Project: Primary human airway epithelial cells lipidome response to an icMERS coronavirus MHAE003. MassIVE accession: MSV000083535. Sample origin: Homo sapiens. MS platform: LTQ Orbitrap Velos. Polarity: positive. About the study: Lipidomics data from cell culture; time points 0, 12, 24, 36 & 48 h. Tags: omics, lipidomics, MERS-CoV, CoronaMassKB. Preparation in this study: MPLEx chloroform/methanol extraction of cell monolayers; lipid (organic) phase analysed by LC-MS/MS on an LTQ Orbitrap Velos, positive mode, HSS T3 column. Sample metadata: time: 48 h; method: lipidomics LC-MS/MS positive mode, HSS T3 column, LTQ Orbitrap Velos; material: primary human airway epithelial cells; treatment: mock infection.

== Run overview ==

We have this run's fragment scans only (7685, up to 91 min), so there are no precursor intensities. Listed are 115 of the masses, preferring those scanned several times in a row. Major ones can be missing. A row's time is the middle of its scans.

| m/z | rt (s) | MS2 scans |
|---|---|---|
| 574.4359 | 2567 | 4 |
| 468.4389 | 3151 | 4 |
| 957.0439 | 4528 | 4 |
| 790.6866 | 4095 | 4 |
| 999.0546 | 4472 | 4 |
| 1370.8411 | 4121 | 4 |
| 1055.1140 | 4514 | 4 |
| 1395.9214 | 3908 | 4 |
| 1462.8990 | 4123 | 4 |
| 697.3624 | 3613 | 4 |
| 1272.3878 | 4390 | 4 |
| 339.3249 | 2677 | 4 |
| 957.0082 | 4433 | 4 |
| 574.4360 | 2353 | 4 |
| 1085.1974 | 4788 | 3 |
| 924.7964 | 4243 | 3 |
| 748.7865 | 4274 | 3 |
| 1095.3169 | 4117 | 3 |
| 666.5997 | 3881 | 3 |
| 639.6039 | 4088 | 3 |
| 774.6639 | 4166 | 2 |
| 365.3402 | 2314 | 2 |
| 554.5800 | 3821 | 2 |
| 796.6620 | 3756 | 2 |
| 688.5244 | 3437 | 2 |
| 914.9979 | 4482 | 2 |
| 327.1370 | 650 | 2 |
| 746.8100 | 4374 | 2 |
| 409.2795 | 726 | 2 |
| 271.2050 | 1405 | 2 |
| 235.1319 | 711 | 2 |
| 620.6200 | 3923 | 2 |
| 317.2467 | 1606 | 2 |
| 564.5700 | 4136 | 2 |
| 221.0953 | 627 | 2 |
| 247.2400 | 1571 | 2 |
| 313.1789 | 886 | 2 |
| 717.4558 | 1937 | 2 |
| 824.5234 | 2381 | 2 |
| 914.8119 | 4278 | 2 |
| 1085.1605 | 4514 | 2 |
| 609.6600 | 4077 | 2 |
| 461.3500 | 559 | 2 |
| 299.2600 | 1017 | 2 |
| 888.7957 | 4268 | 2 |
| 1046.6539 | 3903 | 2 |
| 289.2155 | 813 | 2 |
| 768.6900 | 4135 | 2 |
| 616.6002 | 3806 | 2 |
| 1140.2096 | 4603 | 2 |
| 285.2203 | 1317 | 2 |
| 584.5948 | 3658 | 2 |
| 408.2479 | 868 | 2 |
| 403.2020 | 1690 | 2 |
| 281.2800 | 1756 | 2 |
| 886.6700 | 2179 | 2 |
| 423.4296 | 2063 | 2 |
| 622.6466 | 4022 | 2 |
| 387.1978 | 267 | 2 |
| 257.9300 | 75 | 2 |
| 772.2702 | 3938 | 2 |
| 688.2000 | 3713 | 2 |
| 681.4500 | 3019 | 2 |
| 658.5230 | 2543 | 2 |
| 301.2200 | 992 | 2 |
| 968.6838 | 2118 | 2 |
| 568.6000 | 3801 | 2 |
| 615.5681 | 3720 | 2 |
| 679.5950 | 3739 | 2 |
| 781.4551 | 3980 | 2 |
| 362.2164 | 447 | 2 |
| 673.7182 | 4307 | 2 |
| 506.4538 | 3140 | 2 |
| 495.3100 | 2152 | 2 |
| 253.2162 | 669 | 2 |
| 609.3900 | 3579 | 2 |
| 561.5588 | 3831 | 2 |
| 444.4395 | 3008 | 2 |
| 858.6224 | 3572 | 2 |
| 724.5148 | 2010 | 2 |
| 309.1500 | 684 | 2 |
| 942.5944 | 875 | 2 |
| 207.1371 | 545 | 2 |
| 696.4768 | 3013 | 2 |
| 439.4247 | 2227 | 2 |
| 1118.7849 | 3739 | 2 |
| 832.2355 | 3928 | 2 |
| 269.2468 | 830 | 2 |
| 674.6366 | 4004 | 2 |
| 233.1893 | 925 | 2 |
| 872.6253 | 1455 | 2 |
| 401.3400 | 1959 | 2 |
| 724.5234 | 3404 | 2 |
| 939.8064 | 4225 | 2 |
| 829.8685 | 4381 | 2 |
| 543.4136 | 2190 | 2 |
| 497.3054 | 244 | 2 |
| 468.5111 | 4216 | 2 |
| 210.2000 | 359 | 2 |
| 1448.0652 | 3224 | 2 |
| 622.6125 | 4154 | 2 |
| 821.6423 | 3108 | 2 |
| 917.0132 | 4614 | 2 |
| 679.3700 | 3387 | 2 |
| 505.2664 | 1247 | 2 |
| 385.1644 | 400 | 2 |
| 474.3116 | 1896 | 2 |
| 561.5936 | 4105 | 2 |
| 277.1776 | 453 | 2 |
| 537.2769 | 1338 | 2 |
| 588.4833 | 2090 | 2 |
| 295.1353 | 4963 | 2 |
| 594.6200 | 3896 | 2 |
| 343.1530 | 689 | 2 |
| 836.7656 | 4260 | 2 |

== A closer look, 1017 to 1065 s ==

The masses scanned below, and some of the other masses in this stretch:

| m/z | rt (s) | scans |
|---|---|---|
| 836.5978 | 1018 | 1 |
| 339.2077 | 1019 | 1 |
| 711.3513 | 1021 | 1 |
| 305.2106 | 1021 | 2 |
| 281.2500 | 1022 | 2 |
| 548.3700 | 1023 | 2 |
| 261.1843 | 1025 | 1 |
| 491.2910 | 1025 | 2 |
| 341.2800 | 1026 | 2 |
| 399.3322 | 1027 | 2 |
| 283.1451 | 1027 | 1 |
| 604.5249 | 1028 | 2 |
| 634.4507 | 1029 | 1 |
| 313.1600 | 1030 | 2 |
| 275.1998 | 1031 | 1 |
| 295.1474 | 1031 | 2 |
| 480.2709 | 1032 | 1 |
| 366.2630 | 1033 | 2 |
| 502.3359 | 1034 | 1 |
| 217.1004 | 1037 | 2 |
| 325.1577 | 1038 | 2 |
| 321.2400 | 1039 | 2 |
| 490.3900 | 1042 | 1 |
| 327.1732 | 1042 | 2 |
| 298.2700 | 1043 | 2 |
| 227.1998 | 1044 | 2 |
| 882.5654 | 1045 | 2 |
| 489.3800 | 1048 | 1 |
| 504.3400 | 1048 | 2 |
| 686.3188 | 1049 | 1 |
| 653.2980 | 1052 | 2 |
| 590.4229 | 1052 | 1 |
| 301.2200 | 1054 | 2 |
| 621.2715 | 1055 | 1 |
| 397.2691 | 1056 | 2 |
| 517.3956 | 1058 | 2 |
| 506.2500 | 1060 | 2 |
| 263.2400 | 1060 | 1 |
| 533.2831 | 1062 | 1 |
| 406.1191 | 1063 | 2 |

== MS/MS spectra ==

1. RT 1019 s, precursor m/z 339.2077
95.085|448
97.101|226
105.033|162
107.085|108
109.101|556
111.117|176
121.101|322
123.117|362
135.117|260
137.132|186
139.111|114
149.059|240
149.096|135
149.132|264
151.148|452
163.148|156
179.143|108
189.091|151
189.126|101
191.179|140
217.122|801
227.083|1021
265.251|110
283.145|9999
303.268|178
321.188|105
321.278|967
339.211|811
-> Mass differences fit C4H8 to 283.145. Small ions: 109.101 C8H13+. No confident formula. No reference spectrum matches.

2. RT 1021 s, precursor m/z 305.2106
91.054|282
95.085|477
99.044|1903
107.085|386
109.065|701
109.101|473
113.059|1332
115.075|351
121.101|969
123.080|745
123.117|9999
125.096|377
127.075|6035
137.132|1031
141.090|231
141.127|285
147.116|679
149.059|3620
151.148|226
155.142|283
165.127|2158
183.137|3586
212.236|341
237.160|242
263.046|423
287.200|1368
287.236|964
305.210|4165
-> Composition C19H29O3+; not identified further.
Peak formulas, by exact mass: 95.085 = C7H11+ | 99.044 = C5H7O2+ | 109.065 = C7H9O+ | 109.101 = C8H13+ | 113.059 = C6H9O2+ | 121.101 = C9H13+ | 123.080 = C8H11O+ | 123.117 = C9H15+ | 127.075 = C7H11O2+ | 137.132 = C10H17+ | 147.116 = C11H15+ | 149.059 = C9H9O2+ | 165.127 = C11H17O+ | 183.137 = C11H19O2+ | 287.200 = C19H27O2+ (H2O lost) | 305.210 = C19H29O3+ (precursor)

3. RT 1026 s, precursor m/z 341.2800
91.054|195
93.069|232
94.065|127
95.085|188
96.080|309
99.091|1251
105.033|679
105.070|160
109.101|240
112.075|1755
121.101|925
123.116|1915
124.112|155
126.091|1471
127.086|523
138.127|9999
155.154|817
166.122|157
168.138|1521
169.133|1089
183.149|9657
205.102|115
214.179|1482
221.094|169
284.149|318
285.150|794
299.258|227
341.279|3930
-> Tentative composition C19H37N2O3+.
Peak formulas, by exact mass: 99.091 = C5H11N2+ | 105.033 = C7H5O+ | 112.075 = C6H10NO+ | 121.101 = C9H13+ | 123.116 = C9H15+ | 126.091 = C7H12NO+ | 127.086 = C6H11N2O+ | 138.127 = C9H16N+ | 155.154 = C9H19N2+ | 168.138 = C10H18NO+ | 169.133 = C9H17N2O+ | 183.149 = C10H19N2O+ | 214.179 = C12H24NO2+ | 341.279 = C19H37N2O3+ (precursor)

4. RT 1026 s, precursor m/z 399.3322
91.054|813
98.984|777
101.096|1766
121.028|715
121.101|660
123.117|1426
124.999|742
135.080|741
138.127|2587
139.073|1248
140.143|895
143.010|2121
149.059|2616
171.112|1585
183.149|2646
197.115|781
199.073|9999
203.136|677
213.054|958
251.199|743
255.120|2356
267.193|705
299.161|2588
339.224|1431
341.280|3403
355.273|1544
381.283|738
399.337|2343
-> Small ions: 140.143 C9H18N+, 138.127 C9H16N+, 123.117 C9H15+, 121.101 C9H13+, 91.054 C7H7+. No confident formula. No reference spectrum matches.

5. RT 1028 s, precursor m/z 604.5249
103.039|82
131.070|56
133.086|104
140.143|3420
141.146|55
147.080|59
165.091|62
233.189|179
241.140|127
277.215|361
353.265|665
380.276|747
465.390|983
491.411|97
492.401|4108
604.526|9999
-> Small ions: 140.143 C9H18N+. Candidate ion formulas, none certain: C38H70NO4+ 0.37. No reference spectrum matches.

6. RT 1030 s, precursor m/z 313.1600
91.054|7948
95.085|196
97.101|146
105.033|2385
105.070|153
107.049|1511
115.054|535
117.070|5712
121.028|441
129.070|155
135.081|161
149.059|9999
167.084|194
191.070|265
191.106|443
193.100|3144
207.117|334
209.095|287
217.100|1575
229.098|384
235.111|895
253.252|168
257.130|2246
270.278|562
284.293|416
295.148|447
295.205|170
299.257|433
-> Small ions: 117.070 C9H9+, 115.054 C9H7+, 91.054 C7H7+. No confident formula. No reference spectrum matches.

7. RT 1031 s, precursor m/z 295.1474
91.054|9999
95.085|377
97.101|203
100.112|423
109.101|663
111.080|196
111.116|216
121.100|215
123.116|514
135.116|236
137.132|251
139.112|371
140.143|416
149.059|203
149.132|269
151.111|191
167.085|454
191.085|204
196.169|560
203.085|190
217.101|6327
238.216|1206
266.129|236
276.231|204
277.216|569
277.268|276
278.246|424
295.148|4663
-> Mass differences fit C6H6 to 217.101. Small ions: 123.116 C9H15+, 109.101 C8H13+, 91.054 C7H7+. Candidate ion formulas, none certain: C23H19+ 0.40. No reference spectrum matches.

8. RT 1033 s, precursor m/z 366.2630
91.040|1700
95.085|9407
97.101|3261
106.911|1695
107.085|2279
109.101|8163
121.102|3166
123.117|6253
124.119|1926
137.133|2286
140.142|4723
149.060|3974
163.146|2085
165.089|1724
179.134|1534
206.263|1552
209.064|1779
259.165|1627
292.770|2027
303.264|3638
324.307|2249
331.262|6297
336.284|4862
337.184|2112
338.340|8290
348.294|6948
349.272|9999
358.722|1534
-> Composition C21H36NO4+; not identified further. A better scan would help confirm this.

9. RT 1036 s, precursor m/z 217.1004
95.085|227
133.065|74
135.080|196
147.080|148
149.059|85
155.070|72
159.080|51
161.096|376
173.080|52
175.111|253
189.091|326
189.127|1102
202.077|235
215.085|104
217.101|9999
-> Composition C17H13+; not identified further.

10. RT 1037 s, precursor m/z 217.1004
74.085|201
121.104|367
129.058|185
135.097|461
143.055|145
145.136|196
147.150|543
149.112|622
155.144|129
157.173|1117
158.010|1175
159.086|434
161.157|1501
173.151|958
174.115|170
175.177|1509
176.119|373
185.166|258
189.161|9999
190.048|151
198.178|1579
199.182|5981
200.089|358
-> Composition C17H13+; not identified further. A better scan would help confirm this. Much of the strong signal is not assigned to this ion.

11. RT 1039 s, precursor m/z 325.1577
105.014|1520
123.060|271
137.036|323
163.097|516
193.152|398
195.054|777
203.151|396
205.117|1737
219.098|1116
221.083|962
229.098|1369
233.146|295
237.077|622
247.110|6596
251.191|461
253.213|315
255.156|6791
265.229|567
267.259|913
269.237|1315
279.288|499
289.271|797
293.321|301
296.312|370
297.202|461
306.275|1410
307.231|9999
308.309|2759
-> Tentative composition C24H21O+. A better scan would help confirm this. Much of the strong signal is not assigned to this ion.

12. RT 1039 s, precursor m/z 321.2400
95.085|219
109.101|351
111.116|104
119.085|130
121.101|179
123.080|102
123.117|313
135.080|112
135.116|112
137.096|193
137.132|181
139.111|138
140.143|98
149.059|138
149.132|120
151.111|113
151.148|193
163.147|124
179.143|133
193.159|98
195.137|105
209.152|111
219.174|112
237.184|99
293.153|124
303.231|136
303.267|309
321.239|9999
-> Tentative composition C18H34NaO3+. This spectrum alone may not be enough to confirm it.
Peak formulas, by exact mass: 95.085 = C7H11+ | 109.101 = C8H13+ | 111.116 = C8H15+ | 119.085 = C9H11+ | 121.101 = C9H13+ | 123.080 = C8H11O+ | 123.117 = C9H15+ | 135.080 = C9H11O+ | 135.116 = C10H15+ | 137.096 = C9H13O+ | 137.132 = C10H17+ | 139.111 = C9H15O+ | 149.132 = C11H17+ | 151.111 = C10H15O+ | 151.148 = C11H19+ | 163.147 = C12H19+ | 179.143 = C12H19O+ | 193.159 = C13H21O+ | 195.137 = C12H19O2+ | 219.174 = C15H23O+ | 237.184 = C15H25O2+ | 321.239 = C18H34NaO3+ (precursor)

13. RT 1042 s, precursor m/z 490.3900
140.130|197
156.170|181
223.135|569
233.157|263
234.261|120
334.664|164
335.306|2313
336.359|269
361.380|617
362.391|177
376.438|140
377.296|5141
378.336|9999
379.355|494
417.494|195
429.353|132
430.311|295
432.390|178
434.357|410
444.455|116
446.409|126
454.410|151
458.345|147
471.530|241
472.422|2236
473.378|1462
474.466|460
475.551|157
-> Candidate ion formulas, none certain: C27H56NO4S+ 0.26. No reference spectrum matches.

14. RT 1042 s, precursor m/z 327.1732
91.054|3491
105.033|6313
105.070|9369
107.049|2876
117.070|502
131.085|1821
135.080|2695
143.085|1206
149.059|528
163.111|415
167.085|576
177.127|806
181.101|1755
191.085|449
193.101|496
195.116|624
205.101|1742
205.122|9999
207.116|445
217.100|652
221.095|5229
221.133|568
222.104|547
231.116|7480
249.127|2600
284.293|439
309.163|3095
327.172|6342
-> Ion C24H23O+, likely [M+H]+ of C24H22O; structure open.
Peak formulas, by exact mass: 91.054 = C7H7+ | 105.033 = C7H5O+ | 105.070 = C8H9+ | 107.049 = C7H7O+ | 117.070 = C9H9+ | 131.085 = C10H11+ | 135.080 = C9H11O+ | 143.085 = C11H11+ | 163.111 = C11H15O+ | 167.085 = C13H11+ | 177.127 = C12H17O+ | 181.101 = C14H13+ | 191.085 = C15H11+ | 193.101 = C15H13+ | 195.116 = C15H15+ | 205.101 = C16H13+ | 207.116 = C16H15+ | 217.100 = C17H13+ | 221.095 = C16H13O+ | 221.133 = C17H17+ | 231.116 = C18H15+ (C6H8O lost) | 249.127 = C18H17O+ (C6H6 lost) | 309.163 = C24H21+ (H2O lost) | 327.172 = C24H23O+ (precursor)

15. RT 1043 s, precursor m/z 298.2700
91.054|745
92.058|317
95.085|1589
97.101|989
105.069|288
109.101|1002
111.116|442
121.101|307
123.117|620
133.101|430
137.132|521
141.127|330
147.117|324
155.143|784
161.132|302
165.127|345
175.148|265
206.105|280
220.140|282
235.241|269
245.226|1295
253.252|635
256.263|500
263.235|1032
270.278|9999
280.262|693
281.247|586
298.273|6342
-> Tentative composition C18H36NO2+.
Peak formulas, by exact mass: 91.054 = C7H7+ | 95.085 = C7H11+ | 97.101 = C7H13+ | 109.101 = C8H13+ | 111.116 = C8H15+ | 123.117 = C9H15+ | 133.101 = C10H13+ | 137.132 = C10H17+ | 155.143 = C10H19O+ | 245.226 = C18H29+ (2 H2O + NH3 lost) | 253.252 = C17H33O+ (CH3NO lost) | 256.263 = C16H34NO+ (C2H2O lost) | 263.235 = C18H31O+ (H2O + NH3 lost) | 270.278 = C17H36NO+ (CO lost) | 280.262 = C18H34NO+ (H2O lost) | 281.247 = C18H33O2+ (NH3 lost) | 298.273 = C18H36NO2+ (precursor)

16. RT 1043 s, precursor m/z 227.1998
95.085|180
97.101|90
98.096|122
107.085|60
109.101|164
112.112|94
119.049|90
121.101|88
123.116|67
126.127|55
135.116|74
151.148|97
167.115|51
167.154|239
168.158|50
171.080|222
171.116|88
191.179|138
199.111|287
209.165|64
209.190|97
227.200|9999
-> Ion C14H27O2+, likely [M+H]+ of C14H26O2; structure open.

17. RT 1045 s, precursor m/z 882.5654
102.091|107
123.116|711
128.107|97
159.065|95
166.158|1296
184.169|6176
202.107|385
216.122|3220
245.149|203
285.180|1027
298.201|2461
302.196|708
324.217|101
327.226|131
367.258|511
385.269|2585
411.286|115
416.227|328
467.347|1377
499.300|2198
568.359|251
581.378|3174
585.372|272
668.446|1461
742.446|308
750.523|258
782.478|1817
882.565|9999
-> Small ions: 166.158 C11H20N+, 123.116 C9H15+. No confident formula. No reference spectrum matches.

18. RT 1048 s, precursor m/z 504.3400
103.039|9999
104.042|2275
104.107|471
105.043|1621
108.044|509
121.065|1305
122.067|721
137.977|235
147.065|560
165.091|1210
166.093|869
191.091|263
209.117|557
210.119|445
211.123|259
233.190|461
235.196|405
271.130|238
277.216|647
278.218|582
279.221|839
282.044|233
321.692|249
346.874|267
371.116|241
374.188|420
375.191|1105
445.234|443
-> Small ions: 108.044 C6H6NO+, 103.039 C4H7O3+. Candidate ion formulas, none certain: C28H46N3O5+ 0.08. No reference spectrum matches.

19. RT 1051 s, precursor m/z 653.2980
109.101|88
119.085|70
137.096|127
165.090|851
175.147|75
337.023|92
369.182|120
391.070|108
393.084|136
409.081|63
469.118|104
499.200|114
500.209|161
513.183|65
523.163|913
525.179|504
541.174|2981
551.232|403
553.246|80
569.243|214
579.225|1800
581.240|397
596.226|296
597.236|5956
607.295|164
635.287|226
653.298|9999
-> Mass differences fit C4H8 to 597.236. Candidate ion formulas, none certain: C29H49O16+ 0.83. The first would be C29H48O16 as [M+H]+. If C29H49O16+: peaks explained: 597.236 C25H41O16+, 581.240 C25H41O15+, 579.225 C25H39O15+, 551.232 C24H39O14+, 541.174 C21H33O16+, 525.179 C21H33O15+, 523.163 C21H31O15+, 165.090 C10H13O2+. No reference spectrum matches.

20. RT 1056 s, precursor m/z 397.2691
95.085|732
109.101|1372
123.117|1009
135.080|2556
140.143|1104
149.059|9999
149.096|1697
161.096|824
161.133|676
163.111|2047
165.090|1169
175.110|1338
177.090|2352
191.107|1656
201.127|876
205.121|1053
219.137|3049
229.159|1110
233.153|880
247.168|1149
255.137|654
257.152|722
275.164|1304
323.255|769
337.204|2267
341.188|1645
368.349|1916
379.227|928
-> Small ions: 161.133 C12H17+, 140.143 C9H18N+, 123.117 C9H15+, 109.101 C8H13+, 95.085 C7H11+. No confident formula. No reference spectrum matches.

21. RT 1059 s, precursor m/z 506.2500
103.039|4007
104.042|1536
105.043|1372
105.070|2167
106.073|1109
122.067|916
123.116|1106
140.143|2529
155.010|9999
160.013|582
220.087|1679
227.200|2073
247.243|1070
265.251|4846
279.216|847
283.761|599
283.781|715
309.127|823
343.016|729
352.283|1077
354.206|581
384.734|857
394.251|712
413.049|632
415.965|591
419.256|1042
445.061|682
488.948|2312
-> Small ions: 140.143 C9H18N+, 123.116 C9H15+, 105.070 C8H9+, 103.039 C4H7O3+. No confident formula. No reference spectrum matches.

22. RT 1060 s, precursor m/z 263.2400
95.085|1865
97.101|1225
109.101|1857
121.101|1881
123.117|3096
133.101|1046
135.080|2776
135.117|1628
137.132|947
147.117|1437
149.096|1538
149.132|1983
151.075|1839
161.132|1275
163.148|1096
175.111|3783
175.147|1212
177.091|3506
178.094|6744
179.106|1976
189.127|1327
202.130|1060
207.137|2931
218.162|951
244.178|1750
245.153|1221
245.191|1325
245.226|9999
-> No confident formula. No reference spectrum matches.

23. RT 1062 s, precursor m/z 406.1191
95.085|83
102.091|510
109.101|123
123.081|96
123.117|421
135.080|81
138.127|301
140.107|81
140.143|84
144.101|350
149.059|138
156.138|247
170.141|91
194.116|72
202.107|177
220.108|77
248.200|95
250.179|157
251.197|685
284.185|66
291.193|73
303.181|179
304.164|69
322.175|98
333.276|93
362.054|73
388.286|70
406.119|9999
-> Small ions: 140.143 C9H18N+, 138.127 C9H16N+, 123.117 C9H15+, 123.081 C8H11O+, 109.101 C8H13+, 95.085 C7H11+. No confident formula. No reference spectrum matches.

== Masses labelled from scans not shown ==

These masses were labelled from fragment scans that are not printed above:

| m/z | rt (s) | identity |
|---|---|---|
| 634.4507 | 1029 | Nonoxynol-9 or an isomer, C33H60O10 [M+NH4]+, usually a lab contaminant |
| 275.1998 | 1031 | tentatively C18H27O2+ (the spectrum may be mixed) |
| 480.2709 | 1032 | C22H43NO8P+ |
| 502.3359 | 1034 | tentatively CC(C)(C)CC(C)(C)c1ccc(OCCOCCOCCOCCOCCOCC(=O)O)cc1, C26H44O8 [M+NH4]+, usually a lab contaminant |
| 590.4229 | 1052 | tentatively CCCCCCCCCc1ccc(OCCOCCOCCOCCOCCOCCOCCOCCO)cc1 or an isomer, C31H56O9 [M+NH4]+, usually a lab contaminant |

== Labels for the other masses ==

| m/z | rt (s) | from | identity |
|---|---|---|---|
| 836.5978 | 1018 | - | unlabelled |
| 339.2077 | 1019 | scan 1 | unlabelled |
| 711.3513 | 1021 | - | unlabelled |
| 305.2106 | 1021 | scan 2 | C19H29O3+ |
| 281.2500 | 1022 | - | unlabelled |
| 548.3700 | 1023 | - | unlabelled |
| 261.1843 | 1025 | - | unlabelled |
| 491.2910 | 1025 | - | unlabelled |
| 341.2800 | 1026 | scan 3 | tentatively C19H37N2O3+ |
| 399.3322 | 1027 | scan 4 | unlabelled |
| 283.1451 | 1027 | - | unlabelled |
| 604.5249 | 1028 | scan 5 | unlabelled |
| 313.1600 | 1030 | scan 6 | unlabelled |
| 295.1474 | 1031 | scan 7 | unlabelled |
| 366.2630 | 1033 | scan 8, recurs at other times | probably C21H36NO4+ (perhaps background, or a peak's tail) |
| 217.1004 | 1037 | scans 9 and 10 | probably C17H13+ |
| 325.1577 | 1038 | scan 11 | tentatively C24H21O+ (the spectrum may be mixed) |
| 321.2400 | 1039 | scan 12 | tentatively C18H34NaO3+ |
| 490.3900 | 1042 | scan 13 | unlabelled |
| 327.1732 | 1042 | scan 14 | probably C24H22O [M+H]+ |
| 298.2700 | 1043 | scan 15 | tentatively C18H36NO2+ |
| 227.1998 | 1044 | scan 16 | probably C14H26O2 [M+H]+ |
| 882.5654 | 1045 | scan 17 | unlabelled |
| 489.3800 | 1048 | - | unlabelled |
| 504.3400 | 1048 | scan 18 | unlabelled |
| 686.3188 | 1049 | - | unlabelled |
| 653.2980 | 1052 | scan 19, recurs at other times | unlabelled (perhaps background, or a peak's tail) |
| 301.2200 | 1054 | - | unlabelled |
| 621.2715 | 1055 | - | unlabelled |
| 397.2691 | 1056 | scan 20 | unlabelled |
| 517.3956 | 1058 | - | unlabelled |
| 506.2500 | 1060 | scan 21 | unlabelled |
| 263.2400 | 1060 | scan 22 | unlabelled |
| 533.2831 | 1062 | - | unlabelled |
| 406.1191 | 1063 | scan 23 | unlabelled |